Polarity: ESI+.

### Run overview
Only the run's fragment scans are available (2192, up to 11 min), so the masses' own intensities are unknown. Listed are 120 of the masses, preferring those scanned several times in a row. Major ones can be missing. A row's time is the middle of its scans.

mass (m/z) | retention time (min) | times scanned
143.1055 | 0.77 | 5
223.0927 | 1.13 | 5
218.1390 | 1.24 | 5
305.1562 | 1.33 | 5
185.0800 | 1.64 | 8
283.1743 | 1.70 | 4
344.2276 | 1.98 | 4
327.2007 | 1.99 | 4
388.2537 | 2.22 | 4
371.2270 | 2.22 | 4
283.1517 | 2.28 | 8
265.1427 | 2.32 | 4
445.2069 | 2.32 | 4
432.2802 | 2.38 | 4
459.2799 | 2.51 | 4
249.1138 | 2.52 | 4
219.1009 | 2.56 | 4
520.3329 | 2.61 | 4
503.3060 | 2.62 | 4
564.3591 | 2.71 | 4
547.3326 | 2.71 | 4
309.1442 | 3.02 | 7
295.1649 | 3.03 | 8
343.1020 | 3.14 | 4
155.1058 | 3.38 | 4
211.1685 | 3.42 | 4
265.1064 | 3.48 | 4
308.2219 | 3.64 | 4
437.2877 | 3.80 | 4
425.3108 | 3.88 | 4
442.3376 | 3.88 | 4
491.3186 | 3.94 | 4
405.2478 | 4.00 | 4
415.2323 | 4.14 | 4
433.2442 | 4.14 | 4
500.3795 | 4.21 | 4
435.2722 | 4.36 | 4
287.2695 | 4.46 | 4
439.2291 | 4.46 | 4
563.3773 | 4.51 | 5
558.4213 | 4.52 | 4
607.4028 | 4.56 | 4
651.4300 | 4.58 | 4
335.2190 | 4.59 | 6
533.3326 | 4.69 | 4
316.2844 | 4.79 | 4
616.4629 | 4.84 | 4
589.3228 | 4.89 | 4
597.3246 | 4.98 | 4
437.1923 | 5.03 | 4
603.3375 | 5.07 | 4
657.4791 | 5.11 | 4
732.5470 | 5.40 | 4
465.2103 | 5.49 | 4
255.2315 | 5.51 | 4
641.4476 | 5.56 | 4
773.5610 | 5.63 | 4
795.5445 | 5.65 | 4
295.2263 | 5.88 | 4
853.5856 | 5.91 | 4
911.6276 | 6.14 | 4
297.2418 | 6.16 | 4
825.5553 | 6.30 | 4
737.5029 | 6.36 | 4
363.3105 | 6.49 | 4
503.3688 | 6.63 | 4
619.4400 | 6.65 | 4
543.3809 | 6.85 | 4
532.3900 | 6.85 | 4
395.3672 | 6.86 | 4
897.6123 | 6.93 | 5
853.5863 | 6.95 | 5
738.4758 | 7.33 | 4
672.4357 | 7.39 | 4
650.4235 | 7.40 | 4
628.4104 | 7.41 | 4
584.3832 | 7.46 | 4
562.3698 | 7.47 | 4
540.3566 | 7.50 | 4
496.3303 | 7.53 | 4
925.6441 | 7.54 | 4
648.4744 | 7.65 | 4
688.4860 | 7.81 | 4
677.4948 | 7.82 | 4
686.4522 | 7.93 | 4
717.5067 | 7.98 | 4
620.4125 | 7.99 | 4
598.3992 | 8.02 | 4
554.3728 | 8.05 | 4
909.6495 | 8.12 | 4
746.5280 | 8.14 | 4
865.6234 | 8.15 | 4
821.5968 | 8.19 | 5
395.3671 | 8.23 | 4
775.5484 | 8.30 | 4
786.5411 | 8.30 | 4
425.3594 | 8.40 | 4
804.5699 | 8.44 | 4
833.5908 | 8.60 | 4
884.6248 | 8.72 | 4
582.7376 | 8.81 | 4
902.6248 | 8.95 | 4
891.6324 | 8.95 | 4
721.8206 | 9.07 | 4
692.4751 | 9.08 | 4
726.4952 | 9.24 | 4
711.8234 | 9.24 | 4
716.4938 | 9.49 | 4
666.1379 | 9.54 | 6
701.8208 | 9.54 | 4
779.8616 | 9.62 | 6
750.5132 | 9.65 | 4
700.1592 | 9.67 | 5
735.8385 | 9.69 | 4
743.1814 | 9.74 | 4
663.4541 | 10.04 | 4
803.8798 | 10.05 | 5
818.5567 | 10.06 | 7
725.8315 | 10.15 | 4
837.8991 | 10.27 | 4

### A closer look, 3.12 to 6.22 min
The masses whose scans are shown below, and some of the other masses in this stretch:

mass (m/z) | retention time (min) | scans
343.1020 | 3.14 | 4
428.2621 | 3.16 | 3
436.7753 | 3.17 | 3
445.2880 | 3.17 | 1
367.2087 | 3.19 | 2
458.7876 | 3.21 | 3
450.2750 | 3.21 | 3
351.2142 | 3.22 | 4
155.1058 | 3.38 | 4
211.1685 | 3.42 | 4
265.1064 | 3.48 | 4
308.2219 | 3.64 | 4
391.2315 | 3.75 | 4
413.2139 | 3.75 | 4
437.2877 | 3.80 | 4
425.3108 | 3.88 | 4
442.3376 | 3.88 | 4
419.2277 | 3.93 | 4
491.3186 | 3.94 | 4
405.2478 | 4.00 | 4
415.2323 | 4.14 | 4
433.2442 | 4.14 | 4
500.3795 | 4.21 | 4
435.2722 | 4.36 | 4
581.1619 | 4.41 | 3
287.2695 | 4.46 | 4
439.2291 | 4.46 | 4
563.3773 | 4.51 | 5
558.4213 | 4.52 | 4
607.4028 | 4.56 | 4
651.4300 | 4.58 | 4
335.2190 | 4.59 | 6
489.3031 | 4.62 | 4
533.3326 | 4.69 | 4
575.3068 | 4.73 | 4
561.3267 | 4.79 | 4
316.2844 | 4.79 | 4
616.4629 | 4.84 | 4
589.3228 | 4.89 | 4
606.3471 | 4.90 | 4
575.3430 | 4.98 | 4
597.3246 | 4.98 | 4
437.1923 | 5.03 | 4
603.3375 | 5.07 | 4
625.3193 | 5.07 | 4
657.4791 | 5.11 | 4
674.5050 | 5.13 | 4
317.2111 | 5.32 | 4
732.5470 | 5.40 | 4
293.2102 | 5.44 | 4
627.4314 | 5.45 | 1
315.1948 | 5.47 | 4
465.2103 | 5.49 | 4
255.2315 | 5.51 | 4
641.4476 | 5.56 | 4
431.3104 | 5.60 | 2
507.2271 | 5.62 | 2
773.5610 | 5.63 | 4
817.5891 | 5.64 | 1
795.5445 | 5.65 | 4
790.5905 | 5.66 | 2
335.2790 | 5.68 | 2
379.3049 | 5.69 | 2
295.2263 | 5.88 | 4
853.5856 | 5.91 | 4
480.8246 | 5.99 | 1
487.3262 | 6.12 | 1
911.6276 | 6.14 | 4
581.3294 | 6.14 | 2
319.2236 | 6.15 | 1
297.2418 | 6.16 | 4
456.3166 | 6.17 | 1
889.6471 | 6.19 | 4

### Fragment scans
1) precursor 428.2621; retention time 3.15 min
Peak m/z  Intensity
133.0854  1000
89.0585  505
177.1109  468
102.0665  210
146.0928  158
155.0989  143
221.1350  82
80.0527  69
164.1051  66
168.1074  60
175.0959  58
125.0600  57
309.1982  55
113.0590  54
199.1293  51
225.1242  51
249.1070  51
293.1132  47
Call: Ion formula probably C22H38NO7+. This scan alone may not settle the call. Estimated probability 0.79.
Fragment ions: m/z 177.1109 C8H17O4+; m/z 175.0959 C8H15O4+; m/z 133.0854 C6H13O3+; m/z 125.0600 C7H9O2+; m/z 113.0590 C6H9O2+

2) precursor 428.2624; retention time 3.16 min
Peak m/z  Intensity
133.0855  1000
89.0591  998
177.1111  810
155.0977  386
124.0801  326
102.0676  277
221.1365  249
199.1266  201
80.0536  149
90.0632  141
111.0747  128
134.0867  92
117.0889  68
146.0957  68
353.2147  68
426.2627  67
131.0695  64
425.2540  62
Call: Ion formula probably C22H38NO7+. This scan alone may not settle the call. Estimated probability 0.81.
Fragment ions: m/z 177.1111 C8H17O4+; m/z 146.0957 C10H12N+; m/z 133.0855 C6H13O3+; m/z 131.0695 C6H11O3+; m/z 89.0591 C4H9O2+

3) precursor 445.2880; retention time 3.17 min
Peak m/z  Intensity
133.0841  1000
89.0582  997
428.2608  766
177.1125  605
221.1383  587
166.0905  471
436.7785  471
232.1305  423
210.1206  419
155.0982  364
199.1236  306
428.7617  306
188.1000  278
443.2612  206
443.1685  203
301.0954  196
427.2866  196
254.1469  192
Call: Mass differences fit NH3 to 428.2608.

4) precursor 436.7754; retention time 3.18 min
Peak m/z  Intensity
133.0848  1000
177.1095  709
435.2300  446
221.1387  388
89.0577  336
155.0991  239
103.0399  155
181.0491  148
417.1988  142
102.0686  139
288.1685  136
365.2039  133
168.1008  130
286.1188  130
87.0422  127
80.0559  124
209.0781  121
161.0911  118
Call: By mass alone: 161.0911 C6H13N2O3+.

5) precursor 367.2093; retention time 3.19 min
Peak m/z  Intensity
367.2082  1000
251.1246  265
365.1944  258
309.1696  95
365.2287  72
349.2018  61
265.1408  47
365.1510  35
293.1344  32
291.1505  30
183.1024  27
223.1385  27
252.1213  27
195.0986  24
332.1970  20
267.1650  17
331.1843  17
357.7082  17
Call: Ion formula probably C18H32NaO6+.

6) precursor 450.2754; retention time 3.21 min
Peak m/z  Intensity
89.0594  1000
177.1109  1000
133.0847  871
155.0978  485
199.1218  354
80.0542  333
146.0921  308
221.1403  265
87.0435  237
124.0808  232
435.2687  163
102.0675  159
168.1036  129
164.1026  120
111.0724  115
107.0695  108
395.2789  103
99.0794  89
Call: By mass alone: 146.0921 C5H12N3O2+, 107.0695 C4H11O3+, 89.0594 C4H9O2+, 87.0435 C4H7O2+. Commonly read as 89.0594 (polyethylene glycol unit), though other structures fit.

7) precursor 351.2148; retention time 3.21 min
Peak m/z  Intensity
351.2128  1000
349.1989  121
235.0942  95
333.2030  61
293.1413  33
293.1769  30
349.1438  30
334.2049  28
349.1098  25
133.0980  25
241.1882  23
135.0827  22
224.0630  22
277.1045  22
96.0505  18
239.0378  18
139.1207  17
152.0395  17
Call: Mass differences fit H2O to 333.2030.

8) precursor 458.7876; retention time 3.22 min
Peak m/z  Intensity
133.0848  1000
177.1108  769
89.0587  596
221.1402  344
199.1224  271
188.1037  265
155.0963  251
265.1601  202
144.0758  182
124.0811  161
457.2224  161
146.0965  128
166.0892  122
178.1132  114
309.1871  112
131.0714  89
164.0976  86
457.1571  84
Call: By mass alone: 146.0965 C10H12N+, 144.0758 C5H10N3O2+.

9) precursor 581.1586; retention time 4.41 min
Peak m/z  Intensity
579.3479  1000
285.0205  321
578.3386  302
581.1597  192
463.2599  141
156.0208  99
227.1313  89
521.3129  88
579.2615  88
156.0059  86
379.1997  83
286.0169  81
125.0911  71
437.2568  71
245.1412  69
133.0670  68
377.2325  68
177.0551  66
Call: No annotation.

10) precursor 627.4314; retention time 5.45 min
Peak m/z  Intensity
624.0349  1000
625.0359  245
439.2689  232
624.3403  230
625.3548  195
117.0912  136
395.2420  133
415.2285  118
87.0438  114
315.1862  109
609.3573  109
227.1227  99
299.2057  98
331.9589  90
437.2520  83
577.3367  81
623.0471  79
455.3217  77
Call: By mass alone: 117.0912 C6H13O2+, 87.0438 C4H7O2+.

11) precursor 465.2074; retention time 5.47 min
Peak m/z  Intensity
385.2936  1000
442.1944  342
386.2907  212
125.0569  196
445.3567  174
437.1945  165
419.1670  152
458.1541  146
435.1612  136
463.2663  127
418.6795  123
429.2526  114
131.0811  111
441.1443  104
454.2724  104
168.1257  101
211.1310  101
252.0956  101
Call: By mass alone: 131.0811 C5H11N2O2+.

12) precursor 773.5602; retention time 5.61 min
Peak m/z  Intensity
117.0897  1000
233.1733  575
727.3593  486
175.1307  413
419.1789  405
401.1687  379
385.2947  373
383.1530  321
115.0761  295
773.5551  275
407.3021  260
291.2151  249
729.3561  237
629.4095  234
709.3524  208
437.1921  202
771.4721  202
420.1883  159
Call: Ion formula probably C39H81O14+. This scan alone may not settle the call.

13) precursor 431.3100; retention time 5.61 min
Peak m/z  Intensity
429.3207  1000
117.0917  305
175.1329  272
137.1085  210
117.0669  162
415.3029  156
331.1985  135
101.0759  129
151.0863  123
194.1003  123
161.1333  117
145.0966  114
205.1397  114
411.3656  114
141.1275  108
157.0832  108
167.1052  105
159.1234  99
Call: By mass alone: 159.1234 C6H15N4O+, 151.0863 C8H11N2O+, 145.0966 C6H13N2O2+, 141.1275 C9H17O+.

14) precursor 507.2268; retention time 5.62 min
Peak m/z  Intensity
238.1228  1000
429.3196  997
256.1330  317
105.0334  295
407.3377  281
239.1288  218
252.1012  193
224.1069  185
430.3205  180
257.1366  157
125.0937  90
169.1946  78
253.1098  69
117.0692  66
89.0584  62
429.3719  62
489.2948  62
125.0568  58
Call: Likely Asperphenamate, O=C(NC(COC(=O)C(Cc1ccccc1)NC(=O)c1ccccc1)Cc1ccccc1)c1ccccc1 (C32H30N2O4, [M+H]+). Estimated probability 0.79. Class: Carboxylic acids and derivatives.
Fragment ions: m/z 256.1330 C16H18NO2+; m/z 252.1012 C16H14NO2+; m/z 238.1228 C16H16NO+ from *CC(Cc1ccccc1)NC(=O)c1ccccc1; m/z 224.1069 C15H14NO+ from *C(Cc1ccccc1)NC(=O)c1ccccc1; m/z 117.0692 C9H9+; m/z 105.0334 C7H5O+ benzoyl
Candidates for C32H30N2O4 [M+H]+, with the chance of each: Asperphenamate, O=C(NC(COC(=O)C(Cc1ccccc1)NC(=O)c1ccccc1)Cc1ccccc1)c1ccccc1: 79%; Aurantiamide benzoate, O=C(NC(Cc1ccccc1)C(=O)NC(COC(=O)c1ccccc1)Cc1ccccc1)c1ccccc1: 5%; not listed: 16%

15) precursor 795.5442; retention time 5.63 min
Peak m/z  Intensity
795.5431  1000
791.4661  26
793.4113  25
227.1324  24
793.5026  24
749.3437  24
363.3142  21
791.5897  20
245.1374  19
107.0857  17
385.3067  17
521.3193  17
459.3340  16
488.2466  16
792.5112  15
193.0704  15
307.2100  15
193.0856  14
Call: The ion is C39H80NaO14+. Another ion of the same compound would help confirm this.

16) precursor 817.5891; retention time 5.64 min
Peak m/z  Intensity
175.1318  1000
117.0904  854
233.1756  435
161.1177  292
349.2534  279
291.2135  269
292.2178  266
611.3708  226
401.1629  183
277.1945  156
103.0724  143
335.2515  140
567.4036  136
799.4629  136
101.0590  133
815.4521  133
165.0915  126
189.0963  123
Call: Ion C41H85O15+, likely [M+H]+ of C41H84O15; structure open. Estimated probability 0.71.
Fragment ions: m/z 401.1629 C15H29O12+; m/z 349.2534 C25H33O+; m/z 292.2178 C22H28+•; m/z 277.1945 C21H25+; m/z 175.1318 C9H19O3+; m/z 165.0915 C10H13O2+; m/z 161.1177 C8H17O3+; m/z 117.0904 C6H13O2+; m/z 101.0590 C5H9O2+
Candidates for C41H84O15 [M+H]+, with the chance of each: CCOCC(O)COC(C)COC(C)COC(C)COC(C)COC(C)COC(C)COC(C)COC(C)COC(C)COC(C)COC(C)COC(C)CO: 39%; not listed: 61%

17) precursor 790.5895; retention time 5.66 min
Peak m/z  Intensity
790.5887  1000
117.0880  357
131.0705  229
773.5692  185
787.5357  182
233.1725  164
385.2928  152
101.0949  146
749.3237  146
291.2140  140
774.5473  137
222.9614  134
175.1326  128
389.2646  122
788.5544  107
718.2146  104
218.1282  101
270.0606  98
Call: Ion formula probably C39H84NO14+. Another ion of the same compound would help confirm this.

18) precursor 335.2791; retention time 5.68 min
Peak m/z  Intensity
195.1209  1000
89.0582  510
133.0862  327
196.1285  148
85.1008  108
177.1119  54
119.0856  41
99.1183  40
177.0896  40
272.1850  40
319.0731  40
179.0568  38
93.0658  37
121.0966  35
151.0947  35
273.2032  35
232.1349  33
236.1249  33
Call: Ion formula probably C18H39O5+. This scan alone may not settle the call.

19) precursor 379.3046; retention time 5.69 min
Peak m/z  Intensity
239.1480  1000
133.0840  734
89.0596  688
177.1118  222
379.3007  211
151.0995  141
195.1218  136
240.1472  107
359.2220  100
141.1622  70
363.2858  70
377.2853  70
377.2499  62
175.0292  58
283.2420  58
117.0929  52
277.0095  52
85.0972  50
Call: Ion C20H43O6+, likely [M+H]+ of C20H42O6; structure open. This scan alone may not settle the call. Estimated probability 0.77.
Fragment ions: m/z 379.3007 C20H43O6+ (precursor); m/z 239.1480 C10H23O6+; m/z 195.1218 C8H19O5+; m/z 177.1118 C8H17O4+; m/z 89.0596 C4H9O2+
Candidates for C20H42O6 [M+H]+, with the chance of each: 2-[2-[2-[2-(2-decoxyethoxy)ethoxy]ethoxy]ethoxy]ethanol, CCCCCCCCCCOCCOCCOCCOCCOCCO: 27%; CC(C)CCCCCCCOCCOCCOCCOCCOCCO: 11%; CCCCCCC(C)CCOCCOCCOCCOCCOCCO: 3%; not listed: 59%

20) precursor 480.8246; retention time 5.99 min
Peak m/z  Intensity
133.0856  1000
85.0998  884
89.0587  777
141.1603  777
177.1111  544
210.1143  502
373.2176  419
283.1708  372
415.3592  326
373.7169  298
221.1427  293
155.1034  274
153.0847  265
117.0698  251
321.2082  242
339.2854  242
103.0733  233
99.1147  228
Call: By mass alone: 133.0856 C6H13O3+, 117.0698 C9H9+. Commonly read as 133.0856 (polyethylene glycol unit), though other structures fit.

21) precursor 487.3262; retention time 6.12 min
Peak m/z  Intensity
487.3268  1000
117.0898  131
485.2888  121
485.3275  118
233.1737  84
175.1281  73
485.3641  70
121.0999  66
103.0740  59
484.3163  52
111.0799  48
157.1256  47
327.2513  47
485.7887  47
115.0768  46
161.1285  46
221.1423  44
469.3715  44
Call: By mass alone: 161.1285 C7H17N2O2+.

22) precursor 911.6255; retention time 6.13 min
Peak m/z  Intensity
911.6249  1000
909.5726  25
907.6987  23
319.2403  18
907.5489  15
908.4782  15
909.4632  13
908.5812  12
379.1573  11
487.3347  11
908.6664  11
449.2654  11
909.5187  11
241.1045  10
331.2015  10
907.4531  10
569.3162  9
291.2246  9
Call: Ion formula probably C45H92NaO16+. Another ion of the same compound would help confirm this.

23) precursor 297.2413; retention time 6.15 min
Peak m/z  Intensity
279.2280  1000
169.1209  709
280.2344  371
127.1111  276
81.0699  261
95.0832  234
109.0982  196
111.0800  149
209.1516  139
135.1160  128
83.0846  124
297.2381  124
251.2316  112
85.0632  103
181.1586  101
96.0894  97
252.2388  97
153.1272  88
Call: The ion is C18H33O3+. This scan alone may not settle the call.

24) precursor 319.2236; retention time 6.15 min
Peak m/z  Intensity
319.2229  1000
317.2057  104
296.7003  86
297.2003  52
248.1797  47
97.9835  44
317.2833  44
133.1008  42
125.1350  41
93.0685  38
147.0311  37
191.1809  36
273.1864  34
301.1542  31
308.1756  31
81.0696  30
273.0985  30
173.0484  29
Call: The ion is C18H32NaO3+. Another ion of the same compound would help confirm this.

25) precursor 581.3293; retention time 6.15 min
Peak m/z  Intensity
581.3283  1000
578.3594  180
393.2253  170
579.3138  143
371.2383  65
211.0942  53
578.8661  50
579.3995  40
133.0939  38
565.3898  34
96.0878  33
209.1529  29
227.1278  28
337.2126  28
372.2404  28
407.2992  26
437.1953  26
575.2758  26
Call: The ion is C29H50NaO10+. This scan alone may not settle the call.

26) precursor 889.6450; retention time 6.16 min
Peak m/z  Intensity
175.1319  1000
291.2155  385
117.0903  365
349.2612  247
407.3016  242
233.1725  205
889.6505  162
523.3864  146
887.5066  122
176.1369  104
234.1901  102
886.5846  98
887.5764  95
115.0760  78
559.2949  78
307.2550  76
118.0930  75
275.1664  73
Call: Ion formula probably C45H93O16+. Estimated probability 0.74.
Fragment ions: m/z 889.6505 C45H93O16+ (precursor); m/z 291.2155 C15H31O5+; m/z 175.1319 C9H19O3+; m/z 117.0903 C6H13O2+; m/z 115.0760 C6H11O2+
Candidates for C45H92O16 [M+H]+, with the chance of each: CC(O)COC(C)COC(C)COC(C)COC(C)COC(C)COC(C)COC(C)COC(C)COC(C)COC(C)COC(C)COC(C)COC(C)COC(C)CO: 17%; not listed: 83%

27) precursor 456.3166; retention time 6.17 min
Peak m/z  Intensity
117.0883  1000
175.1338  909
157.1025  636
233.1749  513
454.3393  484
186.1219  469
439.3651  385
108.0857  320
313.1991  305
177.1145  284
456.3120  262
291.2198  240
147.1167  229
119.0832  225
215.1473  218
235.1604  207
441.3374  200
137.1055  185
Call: Ion formula probably C21H46NO9+. This scan alone may not settle the call. Some main peaks are unassigned, so the spectrum may be mixed.

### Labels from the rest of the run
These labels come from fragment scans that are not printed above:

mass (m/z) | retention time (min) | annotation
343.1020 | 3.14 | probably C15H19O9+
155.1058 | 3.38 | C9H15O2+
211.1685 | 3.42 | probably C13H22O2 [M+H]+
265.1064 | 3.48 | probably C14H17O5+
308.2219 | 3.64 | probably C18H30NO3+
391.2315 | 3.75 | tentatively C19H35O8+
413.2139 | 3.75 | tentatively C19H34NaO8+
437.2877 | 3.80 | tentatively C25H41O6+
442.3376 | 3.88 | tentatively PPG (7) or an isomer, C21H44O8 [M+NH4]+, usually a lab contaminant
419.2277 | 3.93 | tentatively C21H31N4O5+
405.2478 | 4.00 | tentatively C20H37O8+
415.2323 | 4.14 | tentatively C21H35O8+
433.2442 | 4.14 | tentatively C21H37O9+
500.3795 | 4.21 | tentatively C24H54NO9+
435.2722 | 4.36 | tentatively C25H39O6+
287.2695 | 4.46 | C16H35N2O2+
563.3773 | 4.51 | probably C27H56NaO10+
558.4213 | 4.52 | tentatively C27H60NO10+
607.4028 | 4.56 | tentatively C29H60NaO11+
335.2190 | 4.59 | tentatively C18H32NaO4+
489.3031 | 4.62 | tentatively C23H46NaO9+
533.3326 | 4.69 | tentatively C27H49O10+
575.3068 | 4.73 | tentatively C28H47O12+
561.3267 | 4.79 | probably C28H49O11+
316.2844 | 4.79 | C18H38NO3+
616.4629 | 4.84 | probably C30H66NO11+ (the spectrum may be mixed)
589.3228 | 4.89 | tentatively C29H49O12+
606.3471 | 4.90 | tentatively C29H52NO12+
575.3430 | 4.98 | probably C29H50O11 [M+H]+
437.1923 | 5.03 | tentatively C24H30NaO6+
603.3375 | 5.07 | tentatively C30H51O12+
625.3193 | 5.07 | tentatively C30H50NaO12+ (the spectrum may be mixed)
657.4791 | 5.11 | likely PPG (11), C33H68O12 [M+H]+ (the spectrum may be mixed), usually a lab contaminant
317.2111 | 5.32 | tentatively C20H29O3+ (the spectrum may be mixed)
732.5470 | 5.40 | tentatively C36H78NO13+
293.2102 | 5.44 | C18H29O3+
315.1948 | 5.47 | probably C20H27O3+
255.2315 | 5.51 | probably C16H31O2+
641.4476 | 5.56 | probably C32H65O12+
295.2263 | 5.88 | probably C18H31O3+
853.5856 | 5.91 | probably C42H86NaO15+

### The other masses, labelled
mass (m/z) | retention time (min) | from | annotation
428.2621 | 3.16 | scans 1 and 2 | tentatively C22H38NO7+, in a PEG-type series, so probably a contaminant
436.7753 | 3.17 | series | probably an ethoxylated polymer, one of a series with steps of C2H4O
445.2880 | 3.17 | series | probably an ethoxylated polymer, one of a series with steps of C2H4O
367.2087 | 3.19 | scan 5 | tentatively C18H32NaO6+
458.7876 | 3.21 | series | probably an ethoxylated polymer, one of a series with steps of C2H4O
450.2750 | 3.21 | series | probably an ethoxylated polymer, one of a series with steps of C2H4O
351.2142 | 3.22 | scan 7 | unlabelled
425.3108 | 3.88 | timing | probably [M+H]+ of the molecule that gives 442.3376 (tentatively PPG (7) or an isomer), usually a lab contaminant
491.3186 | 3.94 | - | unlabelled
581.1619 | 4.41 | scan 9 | unlabelled
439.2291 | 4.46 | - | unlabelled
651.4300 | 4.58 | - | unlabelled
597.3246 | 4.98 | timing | probably [M+Na]+ of the molecule that gives 575.3430 (C29H50O11)
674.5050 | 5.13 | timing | probably [M+NH4]+ of the molecule that gives 657.4791 (likely PPG (11)), usually a lab contaminant
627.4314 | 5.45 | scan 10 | unlabelled
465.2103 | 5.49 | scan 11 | unlabelled
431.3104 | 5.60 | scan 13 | unlabelled
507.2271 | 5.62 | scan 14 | likely Asperphenamate, C32H30N2O4 [M+H]+
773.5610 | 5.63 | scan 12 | tentatively C39H81O14+
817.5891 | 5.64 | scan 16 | probably C41H84O15 [M+H]+
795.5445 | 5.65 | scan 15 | probably C39H80NaO14+
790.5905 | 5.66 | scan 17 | tentatively C39H84NO14+
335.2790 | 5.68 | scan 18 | tentatively C18H39O5+
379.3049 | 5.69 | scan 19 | probably C20H42O6 [M+H]+
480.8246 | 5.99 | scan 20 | unlabelled
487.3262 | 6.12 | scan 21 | unlabelled
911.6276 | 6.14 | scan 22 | tentatively C45H92NaO16+
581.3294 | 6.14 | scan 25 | probably C29H50NaO10+
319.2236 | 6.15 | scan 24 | probably C18H32NaO3+
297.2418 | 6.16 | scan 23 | probably C18H33O3+
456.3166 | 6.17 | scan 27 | tentatively C21H46NO9+ (the spectrum may be mixed)
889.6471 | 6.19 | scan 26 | tentatively C45H93O16+

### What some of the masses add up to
- At 3.88 min, 2 masses probably come from one molecule, tentatively PPG (7) or an isomer (C21H44O8), usually a lab contaminant: 442.3376 [M+NH4]+ and 425.3108 [M+H]+.
- At 4.98 min, 2 masses probably come from one molecule, C29H50O11: 575.3430 [M+H]+ and 597.3246 [M+Na]+.
- At 5.11 min, 2 masses probably come from one molecule, likely PPG (11) (C33H68O12), usually a lab contaminant: 657.4791 [M+H]+ and 674.5050 [M+NH4]+.